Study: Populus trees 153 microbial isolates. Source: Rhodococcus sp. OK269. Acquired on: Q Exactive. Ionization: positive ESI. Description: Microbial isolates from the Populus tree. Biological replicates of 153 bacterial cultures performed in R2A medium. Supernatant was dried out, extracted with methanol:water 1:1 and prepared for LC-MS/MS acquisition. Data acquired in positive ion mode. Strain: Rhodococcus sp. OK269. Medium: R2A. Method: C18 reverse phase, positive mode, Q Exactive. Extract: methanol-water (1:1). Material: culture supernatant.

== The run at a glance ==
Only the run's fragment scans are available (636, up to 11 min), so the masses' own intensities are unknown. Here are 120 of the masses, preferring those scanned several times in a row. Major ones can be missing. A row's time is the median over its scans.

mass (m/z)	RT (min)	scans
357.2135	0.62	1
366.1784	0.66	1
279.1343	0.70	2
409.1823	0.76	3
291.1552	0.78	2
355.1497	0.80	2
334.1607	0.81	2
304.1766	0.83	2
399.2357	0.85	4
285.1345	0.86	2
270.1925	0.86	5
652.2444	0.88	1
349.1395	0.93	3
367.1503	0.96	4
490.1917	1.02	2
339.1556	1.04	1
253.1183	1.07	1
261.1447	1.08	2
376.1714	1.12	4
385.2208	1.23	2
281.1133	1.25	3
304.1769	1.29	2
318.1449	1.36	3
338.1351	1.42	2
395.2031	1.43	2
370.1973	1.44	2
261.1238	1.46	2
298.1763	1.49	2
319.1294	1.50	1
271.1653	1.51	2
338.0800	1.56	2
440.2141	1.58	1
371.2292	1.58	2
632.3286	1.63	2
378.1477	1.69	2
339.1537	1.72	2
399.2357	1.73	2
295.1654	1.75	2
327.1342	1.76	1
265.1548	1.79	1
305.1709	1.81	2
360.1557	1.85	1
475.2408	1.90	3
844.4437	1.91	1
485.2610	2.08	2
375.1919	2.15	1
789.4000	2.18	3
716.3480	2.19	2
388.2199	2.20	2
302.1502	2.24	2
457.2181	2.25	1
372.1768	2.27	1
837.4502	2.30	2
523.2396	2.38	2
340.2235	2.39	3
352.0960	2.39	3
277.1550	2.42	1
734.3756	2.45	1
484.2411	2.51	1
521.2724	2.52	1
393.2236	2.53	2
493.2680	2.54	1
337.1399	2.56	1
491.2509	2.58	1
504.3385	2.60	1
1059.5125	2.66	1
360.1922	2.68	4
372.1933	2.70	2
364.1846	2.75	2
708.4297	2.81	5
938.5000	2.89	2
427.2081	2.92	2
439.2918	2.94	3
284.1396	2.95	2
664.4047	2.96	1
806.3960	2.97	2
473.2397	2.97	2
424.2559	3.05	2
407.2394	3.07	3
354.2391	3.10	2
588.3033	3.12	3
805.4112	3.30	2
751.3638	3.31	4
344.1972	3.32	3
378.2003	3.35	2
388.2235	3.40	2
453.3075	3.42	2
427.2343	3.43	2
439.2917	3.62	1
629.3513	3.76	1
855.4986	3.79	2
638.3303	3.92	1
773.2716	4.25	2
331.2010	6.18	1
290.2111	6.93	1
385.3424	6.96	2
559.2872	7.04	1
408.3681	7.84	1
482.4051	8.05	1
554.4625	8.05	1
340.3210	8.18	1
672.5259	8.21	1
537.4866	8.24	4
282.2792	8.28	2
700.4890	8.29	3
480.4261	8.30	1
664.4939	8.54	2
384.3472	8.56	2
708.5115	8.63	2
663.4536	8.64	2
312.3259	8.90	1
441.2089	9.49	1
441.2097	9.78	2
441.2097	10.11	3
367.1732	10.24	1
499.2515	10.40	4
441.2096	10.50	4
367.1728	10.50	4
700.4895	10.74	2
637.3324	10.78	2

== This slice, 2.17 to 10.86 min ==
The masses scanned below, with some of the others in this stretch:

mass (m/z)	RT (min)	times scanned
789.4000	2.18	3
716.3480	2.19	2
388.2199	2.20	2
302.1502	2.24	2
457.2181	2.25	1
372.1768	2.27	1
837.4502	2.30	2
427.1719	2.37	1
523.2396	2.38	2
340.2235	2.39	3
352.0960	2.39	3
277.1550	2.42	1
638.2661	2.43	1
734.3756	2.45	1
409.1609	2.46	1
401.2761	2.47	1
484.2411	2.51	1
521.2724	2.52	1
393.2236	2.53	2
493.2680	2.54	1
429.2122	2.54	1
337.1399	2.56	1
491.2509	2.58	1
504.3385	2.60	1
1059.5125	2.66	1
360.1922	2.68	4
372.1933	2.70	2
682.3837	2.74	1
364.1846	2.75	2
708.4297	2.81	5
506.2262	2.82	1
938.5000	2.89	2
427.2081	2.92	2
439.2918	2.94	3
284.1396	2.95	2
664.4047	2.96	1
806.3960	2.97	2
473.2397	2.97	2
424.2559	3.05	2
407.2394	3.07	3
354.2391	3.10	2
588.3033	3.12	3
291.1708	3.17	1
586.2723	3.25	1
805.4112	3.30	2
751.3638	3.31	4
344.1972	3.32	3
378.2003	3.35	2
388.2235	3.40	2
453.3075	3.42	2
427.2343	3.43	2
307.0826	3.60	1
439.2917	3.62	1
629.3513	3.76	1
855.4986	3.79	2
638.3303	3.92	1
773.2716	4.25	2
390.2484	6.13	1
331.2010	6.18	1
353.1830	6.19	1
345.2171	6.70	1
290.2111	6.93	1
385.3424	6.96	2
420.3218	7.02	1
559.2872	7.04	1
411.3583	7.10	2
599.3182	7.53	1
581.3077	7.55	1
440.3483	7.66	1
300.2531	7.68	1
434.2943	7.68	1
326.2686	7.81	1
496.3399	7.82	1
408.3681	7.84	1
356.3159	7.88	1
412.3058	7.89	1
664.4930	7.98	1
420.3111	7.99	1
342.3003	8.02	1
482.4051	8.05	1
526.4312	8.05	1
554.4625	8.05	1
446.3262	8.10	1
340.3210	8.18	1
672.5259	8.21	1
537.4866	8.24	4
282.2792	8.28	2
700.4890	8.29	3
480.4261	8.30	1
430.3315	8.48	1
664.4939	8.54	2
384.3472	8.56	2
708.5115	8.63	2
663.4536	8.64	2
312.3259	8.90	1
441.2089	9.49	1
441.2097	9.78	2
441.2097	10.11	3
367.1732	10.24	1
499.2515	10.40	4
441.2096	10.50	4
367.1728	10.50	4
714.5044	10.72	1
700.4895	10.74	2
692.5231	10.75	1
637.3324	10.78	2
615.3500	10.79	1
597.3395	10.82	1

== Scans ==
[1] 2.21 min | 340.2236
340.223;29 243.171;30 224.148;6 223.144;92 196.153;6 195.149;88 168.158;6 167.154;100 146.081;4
Ion formula probably C17H30N3O4+. Confidence 0.78.
Fragment ions: 340.223 C17H30N3O4+ precursor | 243.171 C12H23N2O3+ (C5H7NO lost) | 223.144 C12H19N2O2+ | 195.149 C11H19N2O+ | 167.154 C10H19N2+ | 146.081 C6H12NO3+

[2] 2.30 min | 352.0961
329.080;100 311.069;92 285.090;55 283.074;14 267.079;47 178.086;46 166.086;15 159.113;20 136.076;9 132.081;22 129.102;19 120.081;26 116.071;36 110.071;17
Ion formula probably C15H18N3O5S+. Another ion of the same compound would help confirm this. Confidence 0.59.
Fragment ions: 311.069 C13H15N2O5S+ (C2H3N lost) | 285.090 C12H17N2O4S+ (C3HNO lost) | 283.074 C12H15N2O4S+ (C3H3NO lost) | 267.079 C12H15N2O3S+ (C3H3NO2 lost) | 178.086 C10H12NO2+ | 166.086 C9H12NO2+ | 136.076 C8H10NO+ | 132.081 C9H10N+ | 129.102 C6H13N2O+ | 116.071 C5H10NO2+ | 110.071 C5H8N3+

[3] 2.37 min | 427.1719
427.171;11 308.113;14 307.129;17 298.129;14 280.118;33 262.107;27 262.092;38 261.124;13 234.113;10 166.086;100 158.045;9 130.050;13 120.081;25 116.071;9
Ion formula probably C19H27N2O9+. Another ion of the same compound would help confirm this. Confidence 0.67.
Fragment ions: 427.171 C19H27N2O9+ precursor | 308.113 C15H18NO6+ | 307.129 C15H19N2O5+ | 298.129 C14H20NO6+ | 280.118 C14H18NO5+ | 262.107 C14H16NO4+ | 262.092 C10H16NO7+ | 261.124 C14H17N2O3+ | 234.113 C13H16NO3+ | 166.086 C9H12NO2+ | 158.045 C6H8NO4+ | 130.050 C5H8NO3+ | 116.071 C5H10NO2+

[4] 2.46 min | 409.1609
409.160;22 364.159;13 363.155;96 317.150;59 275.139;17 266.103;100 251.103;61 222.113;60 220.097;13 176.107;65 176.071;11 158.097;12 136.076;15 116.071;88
Ion C19H25N2O8+, likely [M+H]+ of C19H24N2O8; structure open. Confidence 0.99. Class: Carboxylic acids and derivatives.
Fragment ions: 409.160 C19H25N2O8+ precursor | 363.155 C18H23N2O6+ (CH2O2 lost) | 317.150 C17H21N2O4+ (C2H4O4 lost) | 275.139 C15H19N2O3+ | 266.103 C13H16NO5+ | 251.103 C12H15N2O4+ | 222.113 C12H16NO3+ | 220.097 C12H14NO3+ | 176.107 C11H14NO+ | 176.071 C10H10NO2+ | 158.097 C11H12N+ | 136.076 C8H10NO+ | 116.071 C5H10NO2+

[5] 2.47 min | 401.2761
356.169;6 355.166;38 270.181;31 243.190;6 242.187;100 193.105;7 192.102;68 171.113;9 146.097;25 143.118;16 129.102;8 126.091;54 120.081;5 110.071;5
Ion formula probably C19H37N4O5+. Confidence 0.83.
Fragment ions: 270.181 C13H24N3O3+ | 242.187 C12H24N3O2+ | 192.102 C11H14NO2+ | 171.113 C8H15N2O2+ | 146.097 C10H12N+ | 143.118 C7H15N2O+ | 129.102 C6H13N2O+ | 126.091 C7H12NO+ | 110.071 C5H8N3+
Ranked candidates for C19H36N4O5 [M+H]+: CCC(C)C(NC(=O)C(NC(=O)C(C)NC(=O)C(N)C(C)C)C(C)C)C(=O)O 14% | CCC(C)C(NC(=O)C(NC(=O)C(N)CCCCNC(C)=O)C(C)C)C(=O)O (in silico) 3% | not listed 83%

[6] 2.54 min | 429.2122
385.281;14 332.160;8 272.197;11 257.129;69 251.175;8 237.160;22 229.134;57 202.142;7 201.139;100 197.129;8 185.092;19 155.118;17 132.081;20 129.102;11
Ion C22H29N4O5+, likely [M+H]+ of C22H28N4O5; structure open. Confidence 0.90. Class: Carboxylic acids and derivatives.
Fragment ions: 332.160 C17H22N3O4+ (C5H7NO lost) | 257.129 C15H17N2O2+ | 251.175 C14H23N2O2+ | 237.160 C13H21N2O2+ | 229.134 C14H17N2O+ | 201.139 C13H17N2+ | 197.129 C10H17N2O2+ | 185.092 C8H13N2O3+ | 155.118 C8H15N2O+ | 132.081 C9H10N+ | 129.102 C6H13N2O+

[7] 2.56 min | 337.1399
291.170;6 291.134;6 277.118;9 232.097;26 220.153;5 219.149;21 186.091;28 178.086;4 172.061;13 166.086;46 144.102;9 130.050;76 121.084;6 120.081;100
Ion C16H21N2O6+, likely [M+H]+ of C16H20N2O6; structure open. Confidence 0.95.
Fragment ions: 291.134 C15H19N2O4+ (CH2O2 lost) | 277.118 C14H17N2O4+ (C2H4O2 lost) | 232.097 C13H14NO3+ | 219.149 C13H19N2O+ | 186.091 C12H12NO+ | 178.086 C10H12NO2+ | 172.061 C7H10NO4+ | 166.086 C9H12NO2+ | 144.102 C7H14NO2+ | 130.050 C5H8NO3+
Ranked candidates for C16H20N2O6 [M+H]+: CC(=O)NC(CCC(=O)NC(Cc1ccccc1)C(=O)O)C(=O)O (in silico) 19% | not listed 81%

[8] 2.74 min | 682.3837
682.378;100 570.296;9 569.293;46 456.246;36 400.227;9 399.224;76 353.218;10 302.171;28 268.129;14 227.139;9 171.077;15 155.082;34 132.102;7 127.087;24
Fragments with one fitting formula: 171.077 C7H11N2O3+, 155.082 C7H11N2O2+, 132.102 C6H14NO2+, 127.087 C6H11N2O+.

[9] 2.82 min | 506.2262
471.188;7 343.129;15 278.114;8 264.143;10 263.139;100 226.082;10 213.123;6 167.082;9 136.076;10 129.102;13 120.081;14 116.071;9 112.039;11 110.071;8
Ion C23H32N5O8+, likely [M+H]+ of C23H31N5O8; structure open. Confidence 0.93.
Fragment ions: 471.188 C23H27N4O7+ (H2O + NH3 lost) | 343.129 C18H19N2O5+ | 278.114 C13H16N3O4+ | 263.139 C14H19N2O3+ | 226.082 C9H12N3O4+ | 213.123 C10H17N2O3+ | 167.082 C8H11N2O2+ | 136.076 C8H10NO+ | 129.102 C6H13N2O+ | 116.071 C5H10NO2+ | 112.039 C5H6NO2+ | 110.071 C5H8N3+
Ranked candidates for C23H31N5O8 [M+H]+: CC(=O)NC(CO)C(=O)NC(CC(N)=O)C(=O)N1CCCC1C(=O)NC(Cc1ccccc1)C(=O)O (in silico) 16% | not listed 84%

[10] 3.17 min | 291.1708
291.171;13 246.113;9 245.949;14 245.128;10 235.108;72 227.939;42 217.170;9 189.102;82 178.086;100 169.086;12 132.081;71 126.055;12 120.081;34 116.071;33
Ion C16H23N2O3+, likely [M+H]+ of C16H22N2O3; structure open. Confidence 0.87.
Fragment ions: 291.171 C16H23N2O3+ precursor | 246.113 C14H16NO3+ (C2H7N lost) | 245.128 C14H17N2O2+ (C2H6O lost) | 235.108 C12H15N2O3+ (C4H8 lost) | 217.170 C14H21N2+ (C2H2O3 lost) | 189.102 C11H13N2O+ | 178.086 C10H12NO2+ | 169.086 C9H13O3+ | 132.081 C9H10N+ | 126.055 C6H8NO2+ | 116.071 C5H10NO2+

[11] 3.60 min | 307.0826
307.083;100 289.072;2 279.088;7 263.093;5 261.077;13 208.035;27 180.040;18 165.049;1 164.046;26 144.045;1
Ion C16H11N4O3+, likely [M+H]+ of C16H10N4O3; structure open. Confidence 0.98.
Fragment ions: 307.083 C16H11N4O3+ precursor | 289.072 C16H9N4O2+ (H2O lost) | 279.088 C15H11N4O2+ (CO lost) | 263.093 C15H11N4O+ (CO2 lost) | 261.077 C15H9N4O+ (CH2O2 lost) | 180.040 C7H6N3O3+ | 164.046 C7H6N3O2+ | 144.045 C9H6NO+

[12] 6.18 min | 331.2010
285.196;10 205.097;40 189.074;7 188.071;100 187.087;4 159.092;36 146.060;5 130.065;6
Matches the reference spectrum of Trp-C8:0. Formula C19H26N2O3, ion [M+H]+, structure CCCCCCCC(=O)NC(Cc1c[nH]c2ccccc12)C(=O)O.
Fragment ions: 285.196 C18H25N2O+ (CH2O2 lost) | 205.097 C11H13N2O2+ (*NC(Cc1c[nH]c2ccccc12)C(=O)O) | 188.071 C11H10NO2+ (*C(Cc1c[nH]c2ccccc12)C(=O)O) | 187.087 C11H11N2O+ | 159.092 C10H11N2+ tryptophan immonium | 146.060 C9H8NO+ | 130.065 C9H8N+ indolylmethyl (quinolinium)

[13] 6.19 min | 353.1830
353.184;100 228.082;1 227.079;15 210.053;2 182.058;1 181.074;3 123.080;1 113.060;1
Elutes with scan 12, and together they fit one molecule, C19H26N2O3, as [M+H]+ there and [M+Na]+ here. [M+Na]+ of C19H26N2O3: Trp-C8:0, CCCCCCCC(=O)NC(Cc1c[nH]c2ccccc12)C(=O)O, or an isomer much like it. Confidence 0.91. Class: Carboxylic acids and derivatives.
Fragment ions: 353.184 C19H26N2NaO3+ precursor | 227.079 C11H12N2NaO2+ | 210.053 C11H9NNaO2+ | 182.058 C10H9NNaO+ | 181.074 C10H10N2Na+ | 123.080 C8H11O+ | 113.060 C6H9O2+
Ranked candidates for C19H26N2O3 [M+Na]+: Trp-C8:0, CCCCCCCC(=O)NC(Cc1c[nH]c2ccccc12)C(=O)O 41% | 3-(1H-indol-3-yl)-2-(2-propylpentanoylamino)propanoic acid, CCCC(CCC)C(=O)NC(Cc1c[nH]c2ccccc12)C(=O)O 4% | not listed 55%

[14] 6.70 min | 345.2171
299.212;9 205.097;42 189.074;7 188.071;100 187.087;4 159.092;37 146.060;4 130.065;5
Ion C20H29N2O3+, likely [M+H]+ of C20H28N2O3; structure open. Confidence 0.98. Class: Carboxylic acids and derivatives.
Fragment ions: 299.212 C19H27N2O+ (CH2O2 lost) | 205.097 C11H13N2O2+ | 188.071 C11H10NO2+ | 187.087 C11H11N2O+ | 159.092 C10H11N2+ | 146.060 C9H8NO+ | 130.065 C9H8N+
Ranked candidates for C20H28N2O3 [M+H]+: 3-(1H-indol-3-yl)-2-(nonanoylamino)propanoic acid, CCCCCCCCC(=O)NC(Cc1c[nH]c2ccccc12)C(=O)O (in silico) 8% | CC(C)CCCCCC(=O)NC(Cc1c[nH]c2ccccc12)C(=O)O (in silico) 4% | not listed 88%

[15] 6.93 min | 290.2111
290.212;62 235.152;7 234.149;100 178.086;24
Losses from the precursor: C4H8 to 234.149. Tentative formulas, best first: C18H28NO2+ 0.64. If right, neutral C18H27NO2, [M+H]+. If C18H28NO2+: fragment formulas: 234.149 C14H20NO2+, 178.086 C10H12NO2+.

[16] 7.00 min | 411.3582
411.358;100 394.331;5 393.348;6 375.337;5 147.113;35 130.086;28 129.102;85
Probably FA 18:1 amide of lysine, C24H46N2O3, as [M+H]+. Confidence 0.73.
Fragment ions: 411.358 C24H47N2O3+ precursor | 394.331 C24H44NO3+ (NH3 lost) | 393.348 C24H45N2O2+ (H2O lost) | 375.337 C24H43N2O+ (2 H2O lost) | 147.113 C6H15N2O2+ | 130.086 C6H12NO2+ | 129.102 C6H13N2O+

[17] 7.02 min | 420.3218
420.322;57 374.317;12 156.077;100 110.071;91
A weak lead: FA 18:1 amide of histidine, C24H41N3O3, [M+H]+. Confidence 0.59.
Fragment ions: 420.322 C24H42N3O3+ precursor | 374.317 C23H40N3O+ (CH2O2 lost) | 156.077 C6H10N3O2+ | 110.071 C5H8N3+

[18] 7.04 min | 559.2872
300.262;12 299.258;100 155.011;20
Ion C24H48O12P+, likely [M+H]+ of C24H47O12P; structure open. Confidence 0.99. Class: Glycerophospholipids.
Fragment ions: 299.258 C18H35O3+ | 155.011 C3H8O5P+

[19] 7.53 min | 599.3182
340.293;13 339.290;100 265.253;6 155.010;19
Ion C27H52O12P+, likely [M+H]+ of C27H51O12P; structure open. Confidence 0.98. Class: Glycerophospholipids.
Fragment ions: 339.290 C21H39O3+ | 265.253 C18H33O+ | 155.010 C3H8O5P+

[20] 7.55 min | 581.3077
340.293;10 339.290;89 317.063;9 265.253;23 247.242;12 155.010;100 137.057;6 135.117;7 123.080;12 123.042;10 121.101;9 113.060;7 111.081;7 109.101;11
Elutes with scan 19, and the two masses fit one molecule, C27H51O12P, as [M+H]+ there and [M+H-H2O]+ here. A weak lead: LPI 18:1, C27H51O12P, [M+H-H2O]+. Another ion of the same compound would help confirm this. Confidence 0.52.
Fragment ions: 339.290 C21H39O3+ | 317.063 C9H18O10P+ | 265.253 C18H33O+ | 247.242 C18H31+ | 155.010 C3H8O5P+ | 135.117 C10H15+ | 123.080 C8H11O+ | 121.101 C9H13+ | 113.060 C6H9O2+ | 111.081 C7H11O+ | 109.101 C8H13+

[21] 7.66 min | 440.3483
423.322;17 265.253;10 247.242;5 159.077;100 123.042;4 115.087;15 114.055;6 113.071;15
C24H45N3O4, seen as [M+H]+: FA 18:1 amide of citrulline. Double-bond position and branching are not determined. Class: N-acyl amide.
Fragment ions: 423.322 C24H43N2O4+ (NH3 lost) | 265.253 C18H33O+ | 247.242 C18H31+ | 159.077 C6H11N2O3+ | 115.087 C5H11N2O+ | 114.055 C5H8NO2+ | 113.071 C5H9N2O+

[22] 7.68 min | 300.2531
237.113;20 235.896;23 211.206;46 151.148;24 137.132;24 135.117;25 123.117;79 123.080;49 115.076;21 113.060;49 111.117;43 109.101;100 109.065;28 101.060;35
The ion is C17H34NO3+. Confidence 1.00.
Fragment ions: 211.206 C14H27O+ (C3H7NO2 lost) | 151.148 C11H19+ | 137.132 C10H17+ | 135.117 C10H15+ | 123.117 C9H15+ | 123.080 C8H11O+ | 115.076 C6H11O2+ | 113.060 C6H9O2+ | 111.117 C8H15+ | 109.101 C8H13+ | 109.065 C7H9O+ | 101.060 C5H9O2+

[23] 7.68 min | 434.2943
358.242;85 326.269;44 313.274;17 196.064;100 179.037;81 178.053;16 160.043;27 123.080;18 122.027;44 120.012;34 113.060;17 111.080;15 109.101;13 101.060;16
Ion C22H44NO5S+, likely [M+H]+ of C22H43NO5S; structure open. Confidence 0.91.
Fragment ions: 358.242 C19H36NO3S+ (C3H8O2 lost) | 326.269 C19H36NO3+ | 313.274 C19H37O3+ | 196.064 C6H14NO4S+ | 179.037 C6H11O4S+ | 178.053 C6H12NO3S+ | 160.043 C6H10NO2S+ | 123.080 C8H11O+ | 122.027 C3H8NO2S+ | 120.012 C3H6NO2S+ | 113.060 C6H9O2+ | 111.080 C7H11O+ | 109.101 C8H13+ | 101.060 C5H9O2+
Ranked candidates for C22H43NO5S [M+H]+: CCCCCCCCCCCCCCCC(=O)NC(CSCC(O)CO)C(=O)O 50% | CCCCCCCCCCCCCCCC(=O)NC(CSC(CO)CO)C(=O)O 9% | not listed 41%

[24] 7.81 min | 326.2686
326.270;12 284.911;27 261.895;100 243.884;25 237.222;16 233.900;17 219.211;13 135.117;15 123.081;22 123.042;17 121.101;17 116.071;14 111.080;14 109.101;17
Ion formula probably C19H36NO3+. Some main peaks are unassigned, so the spectrum may be mixed.

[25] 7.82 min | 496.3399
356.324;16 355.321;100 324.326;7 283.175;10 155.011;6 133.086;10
Fragments are those of a lysophosphatidylethanolamine. Mass fits LPE 19:0, C24H50NO7P, as [M+H]+.
Fragment ions: 355.321 C22H43O3+ | 324.326 C21H42NO+ | 155.011 C3H8O5P+

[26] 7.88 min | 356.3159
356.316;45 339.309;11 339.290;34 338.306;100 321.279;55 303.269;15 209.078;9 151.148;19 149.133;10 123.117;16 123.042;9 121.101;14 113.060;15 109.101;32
The ion is C21H42NO3+. Confidence 1.00.
Fragment ions: 356.316 C21H42NO3+ precursor | 339.290 C21H39O3+ (NH3 lost) | 338.306 C21H40NO2+ (H2O lost) | 321.279 C21H37O2+ (H2O + NH3 lost) | 303.269 C21H35O+ (2 H2O + NH3 lost) | 151.148 C11H19+ | 149.133 C11H17+ | 123.117 C9H15+ | 121.101 C9H13+ | 113.060 C6H9O2+ | 109.101 C8H13+

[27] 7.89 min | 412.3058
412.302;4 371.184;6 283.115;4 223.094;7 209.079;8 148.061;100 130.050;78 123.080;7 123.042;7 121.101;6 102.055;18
A weak lead: FA 18:1 amide of glutamic acid, C23H41NO5, [M+H]+. Confidence 0.52.
Fragment ions: 412.302 C23H42NO5+ precursor | 148.061 C5H10NO4+ | 130.050 C5H8NO3+ | 123.080 C8H11O+ | 121.101 C9H13+ | 102.055 C4H8NO2+

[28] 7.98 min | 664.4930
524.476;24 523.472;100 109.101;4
Lipid: PE 30:0 (C35H70NO8P, [M+H]+). Sum composition; the individual chains are not resolved.
Fragment ions: 523.472 C33H63O4+ | 109.101 C8H13+

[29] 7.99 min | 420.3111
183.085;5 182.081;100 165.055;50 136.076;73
Putatively Tyr-C16:0 (C25H41NO4, [M+H]+): C(CCCCCCCC)CCCCCCC(=O)NC(Cc1ccc(O)cc1)C(=O)O Chain isomers are possible.
Fragment ions: 182.081 C9H12NO3+ | 165.055 C9H9O3+ | 136.076 C8H10NO+

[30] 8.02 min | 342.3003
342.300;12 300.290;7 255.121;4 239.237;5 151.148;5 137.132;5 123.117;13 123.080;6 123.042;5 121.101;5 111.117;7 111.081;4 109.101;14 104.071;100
The ion is C20H40NO3+. Confidence 0.99.
Fragment ions: 342.300 C20H40NO3+ precursor | 300.290 C18H38NO2+ (C2H2O lost) | 239.237 C16H31O+ | 151.148 C11H19+ | 137.132 C10H17+ | 123.117 C9H15+ | 123.080 C8H11O+ | 121.101 C9H13+ | 111.117 C8H15+ | 111.081 C7H11O+ | 109.101 C8H13+ | 104.071 C4H10NO2+

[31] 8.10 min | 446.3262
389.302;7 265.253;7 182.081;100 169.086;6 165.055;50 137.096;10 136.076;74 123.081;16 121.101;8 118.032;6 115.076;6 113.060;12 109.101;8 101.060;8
The ion is C27H44NO4+. Confidence 0.99. Class: Carboxylic acids and derivatives.
Fragment ions: 265.253 C18H33O+ | 182.081 C9H12NO3+ | 169.086 C9H13O3+ | 165.055 C9H9O3+ | 137.096 C9H13O+ | 136.076 C8H10NO+ | 123.081 C8H11O+ | 121.101 C9H13+ | 115.076 C6H11O2+ | 113.060 C6H9O2+ | 109.101 C8H13+ | 101.060 C5H9O2+

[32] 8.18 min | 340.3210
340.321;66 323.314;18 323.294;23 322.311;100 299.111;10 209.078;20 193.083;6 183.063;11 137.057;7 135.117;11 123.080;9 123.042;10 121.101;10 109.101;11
Ion C21H42NO2+, likely [M+H]+ of C21H41NO2; structure open. Confidence 0.98.
Fragment ions: 340.321 C21H42NO2+ precursor | 323.294 C21H39O2+ (NH3 lost) | 322.311 C21H40NO+ (H2O lost) | 135.117 C10H15+ | 123.080 C8H11O+ | 121.101 C9H13+ | 109.101 C8H13+
Ranked candidates for C21H41NO2 [M+H]+: N-(3-hydroxypropyl)octadec-9-enamide, CCCCCCCCC=CCCCCCCCC(=O)NCCCO 21% | not listed 79%

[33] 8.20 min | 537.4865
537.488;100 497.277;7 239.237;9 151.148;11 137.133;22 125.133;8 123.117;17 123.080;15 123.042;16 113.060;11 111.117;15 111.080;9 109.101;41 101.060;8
Fragments with one fitting formula: 151.148 C11H19+, 137.133 C10H17+, 125.133 C9H17+, 123.117 C9H15+, 123.080 C8H11O+, 113.060 C6H9O2+, 111.117 C8H15+, 111.080 C7H11O+, 109.101 C8H13+, 101.060 C5H9O2+. Tentative formulas, best first: C34H65O4+ 0.23.

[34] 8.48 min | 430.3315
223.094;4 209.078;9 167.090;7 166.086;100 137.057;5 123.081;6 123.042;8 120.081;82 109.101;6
Ion C27H44NO3+, likely [M+H]+ of C27H43NO3; structure open. Confidence 0.94. Class: Carboxylic acids and derivatives.
Fragment ions: 166.086 C9H12NO2+ | 123.081 C8H11O+ | 109.101 C8H13+

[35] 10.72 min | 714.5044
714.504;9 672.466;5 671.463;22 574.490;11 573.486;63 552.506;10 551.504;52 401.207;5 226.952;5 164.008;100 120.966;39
Ion C37H74NNaO8P+, likely [M+Na]+ of C37H74NO8P; structure open. Confidence 0.94. Class: Glycerophospholipids.
Fragment ions: 714.504 C37H74NNaO8P+ precursor | 671.463 C35H69NaO8P+ (C2H5N lost) | 573.486 C35H66NaO4+ | 551.504 C35H67O4+ | 401.207 C18H35NaO6P+ | 164.008 C2H8NNaO4P+

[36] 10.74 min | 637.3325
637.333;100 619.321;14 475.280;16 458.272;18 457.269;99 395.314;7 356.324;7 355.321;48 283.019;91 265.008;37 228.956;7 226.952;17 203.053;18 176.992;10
A weak lead: LPI 19:0, C28H55O12P, [M+Na]+. Confidence 0.61.
Fragment ions: 637.333 C28H55NaO12P+ precursor | 619.321 C28H53NaO11P+ (H2O lost) | 475.280 C22H45NaO7P+ | 457.269 C22H43NaO6P+ | 395.314 C22H44NaO4+ | 355.321 C22H43O3+ | 283.019 C6H13NaO9P+ | 265.008 C6H11NaO8P+ | 203.053 C6H12NaO6+ | 176.992 C3H7NaO5P+

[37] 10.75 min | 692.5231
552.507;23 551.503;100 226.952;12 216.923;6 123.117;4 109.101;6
Appears at about the same time as scan 35, and together they fit one molecule, C37H74NO8P, as [M+Na]+ there and [M+H]+ here. Level 3: PE 32:0 | C37H74NO8P | [M+H]+.
Fragment ions: 551.503 C35H67O4+ | 123.117 C9H15+ | 109.101 C8H13+

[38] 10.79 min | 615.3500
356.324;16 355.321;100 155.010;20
Elutes with scan 36, and the two masses fit one molecule, C28H55O12P, as [M+Na]+ there and [M+H]+ here. A weak lead: LPI 19:0, C28H55O12P, [M+H]+. Confidence 0.64.
Fragment ions: 355.321 C22H43O3+ | 155.010 C3H8O5P+

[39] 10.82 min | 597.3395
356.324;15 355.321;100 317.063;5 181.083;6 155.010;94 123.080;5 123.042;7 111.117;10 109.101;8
A weak lead: LPI 19:0, C28H55O12P, [M+H-H2O]+. Another ion of the same compound would help confirm this. Confidence 0.50.
Fragment ions: 355.321 C22H43O3+ | 317.063 C9H18O10P+ | 155.010 C3H8O5P+ | 123.080 C8H11O+ | 111.117 C8H15+ | 109.101 C8H13+

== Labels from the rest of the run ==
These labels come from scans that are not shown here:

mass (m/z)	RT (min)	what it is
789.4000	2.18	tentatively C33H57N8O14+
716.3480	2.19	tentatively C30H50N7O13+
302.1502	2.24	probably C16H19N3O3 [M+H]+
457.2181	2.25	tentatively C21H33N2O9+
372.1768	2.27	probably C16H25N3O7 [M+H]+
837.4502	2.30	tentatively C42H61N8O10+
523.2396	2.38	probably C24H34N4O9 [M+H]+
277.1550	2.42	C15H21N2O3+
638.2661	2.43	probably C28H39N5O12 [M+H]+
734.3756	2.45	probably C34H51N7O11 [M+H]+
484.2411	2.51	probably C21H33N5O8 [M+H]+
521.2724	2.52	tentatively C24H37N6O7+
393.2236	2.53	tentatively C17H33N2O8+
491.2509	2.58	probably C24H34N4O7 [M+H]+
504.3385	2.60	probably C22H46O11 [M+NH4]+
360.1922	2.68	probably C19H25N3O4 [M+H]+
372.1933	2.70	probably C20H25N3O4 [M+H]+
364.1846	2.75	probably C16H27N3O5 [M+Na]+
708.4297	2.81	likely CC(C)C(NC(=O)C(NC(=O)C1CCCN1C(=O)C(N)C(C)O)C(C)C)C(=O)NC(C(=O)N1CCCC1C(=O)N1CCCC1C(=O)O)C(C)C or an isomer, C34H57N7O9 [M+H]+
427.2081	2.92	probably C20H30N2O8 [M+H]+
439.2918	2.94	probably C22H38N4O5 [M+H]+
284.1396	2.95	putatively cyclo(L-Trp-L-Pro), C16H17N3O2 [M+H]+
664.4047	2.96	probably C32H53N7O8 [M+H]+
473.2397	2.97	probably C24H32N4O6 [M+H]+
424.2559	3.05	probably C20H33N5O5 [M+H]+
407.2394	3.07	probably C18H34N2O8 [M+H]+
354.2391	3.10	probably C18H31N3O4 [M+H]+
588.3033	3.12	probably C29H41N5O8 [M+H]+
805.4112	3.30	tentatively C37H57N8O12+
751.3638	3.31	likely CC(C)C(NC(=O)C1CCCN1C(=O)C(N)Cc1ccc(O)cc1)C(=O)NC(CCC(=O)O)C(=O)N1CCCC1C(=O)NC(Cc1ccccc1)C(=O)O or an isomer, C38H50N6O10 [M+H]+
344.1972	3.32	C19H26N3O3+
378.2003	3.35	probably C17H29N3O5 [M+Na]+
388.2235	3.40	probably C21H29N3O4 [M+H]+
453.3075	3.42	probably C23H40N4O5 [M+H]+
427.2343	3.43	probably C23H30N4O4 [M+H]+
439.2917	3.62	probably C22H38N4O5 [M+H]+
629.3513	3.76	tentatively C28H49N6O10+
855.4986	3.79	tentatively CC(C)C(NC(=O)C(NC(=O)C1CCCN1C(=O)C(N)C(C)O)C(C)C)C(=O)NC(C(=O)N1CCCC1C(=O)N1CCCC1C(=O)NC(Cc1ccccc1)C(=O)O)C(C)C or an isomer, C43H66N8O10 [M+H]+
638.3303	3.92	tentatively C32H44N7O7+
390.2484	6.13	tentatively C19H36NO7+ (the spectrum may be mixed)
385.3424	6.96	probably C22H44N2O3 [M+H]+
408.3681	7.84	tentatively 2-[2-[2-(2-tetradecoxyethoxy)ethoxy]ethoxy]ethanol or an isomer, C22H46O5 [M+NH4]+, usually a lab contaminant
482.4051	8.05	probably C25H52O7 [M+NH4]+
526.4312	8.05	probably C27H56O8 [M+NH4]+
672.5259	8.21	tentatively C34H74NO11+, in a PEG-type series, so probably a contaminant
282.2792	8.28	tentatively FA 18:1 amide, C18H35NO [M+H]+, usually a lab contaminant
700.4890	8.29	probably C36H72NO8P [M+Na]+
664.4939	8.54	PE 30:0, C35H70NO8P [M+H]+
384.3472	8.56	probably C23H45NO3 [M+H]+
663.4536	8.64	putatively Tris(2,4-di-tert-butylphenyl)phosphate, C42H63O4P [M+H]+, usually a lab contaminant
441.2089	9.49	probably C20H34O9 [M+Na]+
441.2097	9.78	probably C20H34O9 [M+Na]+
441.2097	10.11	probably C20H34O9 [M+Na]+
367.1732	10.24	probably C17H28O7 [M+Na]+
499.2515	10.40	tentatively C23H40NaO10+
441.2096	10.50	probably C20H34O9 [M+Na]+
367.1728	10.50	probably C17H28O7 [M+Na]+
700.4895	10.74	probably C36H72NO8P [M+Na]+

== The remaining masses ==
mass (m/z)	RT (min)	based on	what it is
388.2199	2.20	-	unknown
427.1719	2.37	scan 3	tentatively C19H27N2O9+
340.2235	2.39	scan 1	tentatively C17H30N3O4+
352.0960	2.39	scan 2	tentatively C15H18N3O5S+
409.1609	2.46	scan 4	probably C19H24N2O8 [M+H]+
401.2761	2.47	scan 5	tentatively C19H37N4O5+
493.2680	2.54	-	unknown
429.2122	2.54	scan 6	probably C22H28N4O5 [M+H]+
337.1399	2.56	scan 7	probably C16H20N2O6 [M+H]+
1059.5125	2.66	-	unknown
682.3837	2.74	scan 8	unknown
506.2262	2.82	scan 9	probably C23H31N5O8 [M+H]+
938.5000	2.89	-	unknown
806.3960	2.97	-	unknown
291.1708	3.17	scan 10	probably C16H22N2O3 [M+H]+
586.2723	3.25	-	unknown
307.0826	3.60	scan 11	probably C16H10N4O3 [M+H]+
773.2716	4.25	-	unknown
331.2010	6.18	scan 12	putatively Trp-C8:0, C19H26N2O3 [M+H]+
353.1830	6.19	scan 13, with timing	probably [M+Na]+ of the molecule that gives 331.2010 (putatively Trp-C8:0)
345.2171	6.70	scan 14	probably C20H28N2O3 [M+H]+
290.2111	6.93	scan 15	unknown
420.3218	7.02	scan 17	tentatively FA 18:1 amide of histidine, C24H41N3O3 [M+H]+
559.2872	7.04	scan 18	probably C24H47O12P [M+H]+
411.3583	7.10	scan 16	likely FA 18:1 amide of lysine, C24H46N2O3 [M+H]+
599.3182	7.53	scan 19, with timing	probably [M+H]+ of the molecule that gives 581.3077 (tentatively LPI 18:1)
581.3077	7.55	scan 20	tentatively LPI 18:1, C27H51O12P [M+H-H2O]+
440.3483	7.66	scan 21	putatively FA 18:1 amide of citrulline, C24H45N3O4 [M+H]+
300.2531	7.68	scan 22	C17H34NO3+
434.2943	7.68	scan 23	probably C22H43NO5S [M+H]+
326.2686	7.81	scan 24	tentatively C19H36NO3+ (the spectrum may be mixed)
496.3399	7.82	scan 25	LPE 19:0, C24H50NO7P [M+H]+
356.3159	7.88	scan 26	C21H42NO3+
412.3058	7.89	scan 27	tentatively FA 18:1 amide of glutamic acid, C23H41NO5 [M+H]+
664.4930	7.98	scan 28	PE 30:0, C35H70NO8P [M+H]+
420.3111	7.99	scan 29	putatively Tyr-C16:0 or an isomer, C25H41NO4 [M+H]+
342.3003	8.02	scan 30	C20H40NO3+
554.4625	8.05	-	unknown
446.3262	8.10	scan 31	C27H44NO4+
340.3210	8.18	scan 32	probably C21H41NO2 [M+H]+
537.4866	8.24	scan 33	unknown
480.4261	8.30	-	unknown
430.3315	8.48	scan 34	probably C27H43NO3 [M+H]+
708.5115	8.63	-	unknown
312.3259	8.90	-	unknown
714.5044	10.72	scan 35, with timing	probably [M+Na]+ of the molecule that gives 692.5231 (PE 32:0)
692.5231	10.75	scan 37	PE 32:0, C37H74NO8P [M+H]+
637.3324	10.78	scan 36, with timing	probably [M+Na]+ of the molecule that gives 615.3500 (tentatively LPI 19:0)
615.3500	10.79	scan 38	tentatively LPI 19:0, C28H55O12P [M+H]+
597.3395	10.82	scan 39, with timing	probably [M+H-H2O]+ of the molecule that gives 615.3500 (tentatively LPI 19:0)

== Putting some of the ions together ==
- At 6.18 min, 2 masses probably come from one molecule, putatively Trp-C8:0 (C19H26N2O3): 331.2010 [M+H]+ and 353.1830 [M+Na]+.
- At 7.55 min, 2 masses probably come from one molecule, tentatively LPI 18:1 (C27H51O12P): 581.3077 [M+H-H2O]+ and 599.3182 [M+H]+.
- At 10.75 min, 2 masses probably come from one molecule, PE 32:0 (C37H74NO8P): 692.5231 [M+H]+ and 714.5044 [M+Na]+.
- At 10.79 min, 3 masses probably come from one molecule, tentatively LPI 19:0 (C28H55O12P): 615.3500 [M+H]+, 637.3324 [M+Na]+ and 597.3395 [M+H-H2O]+.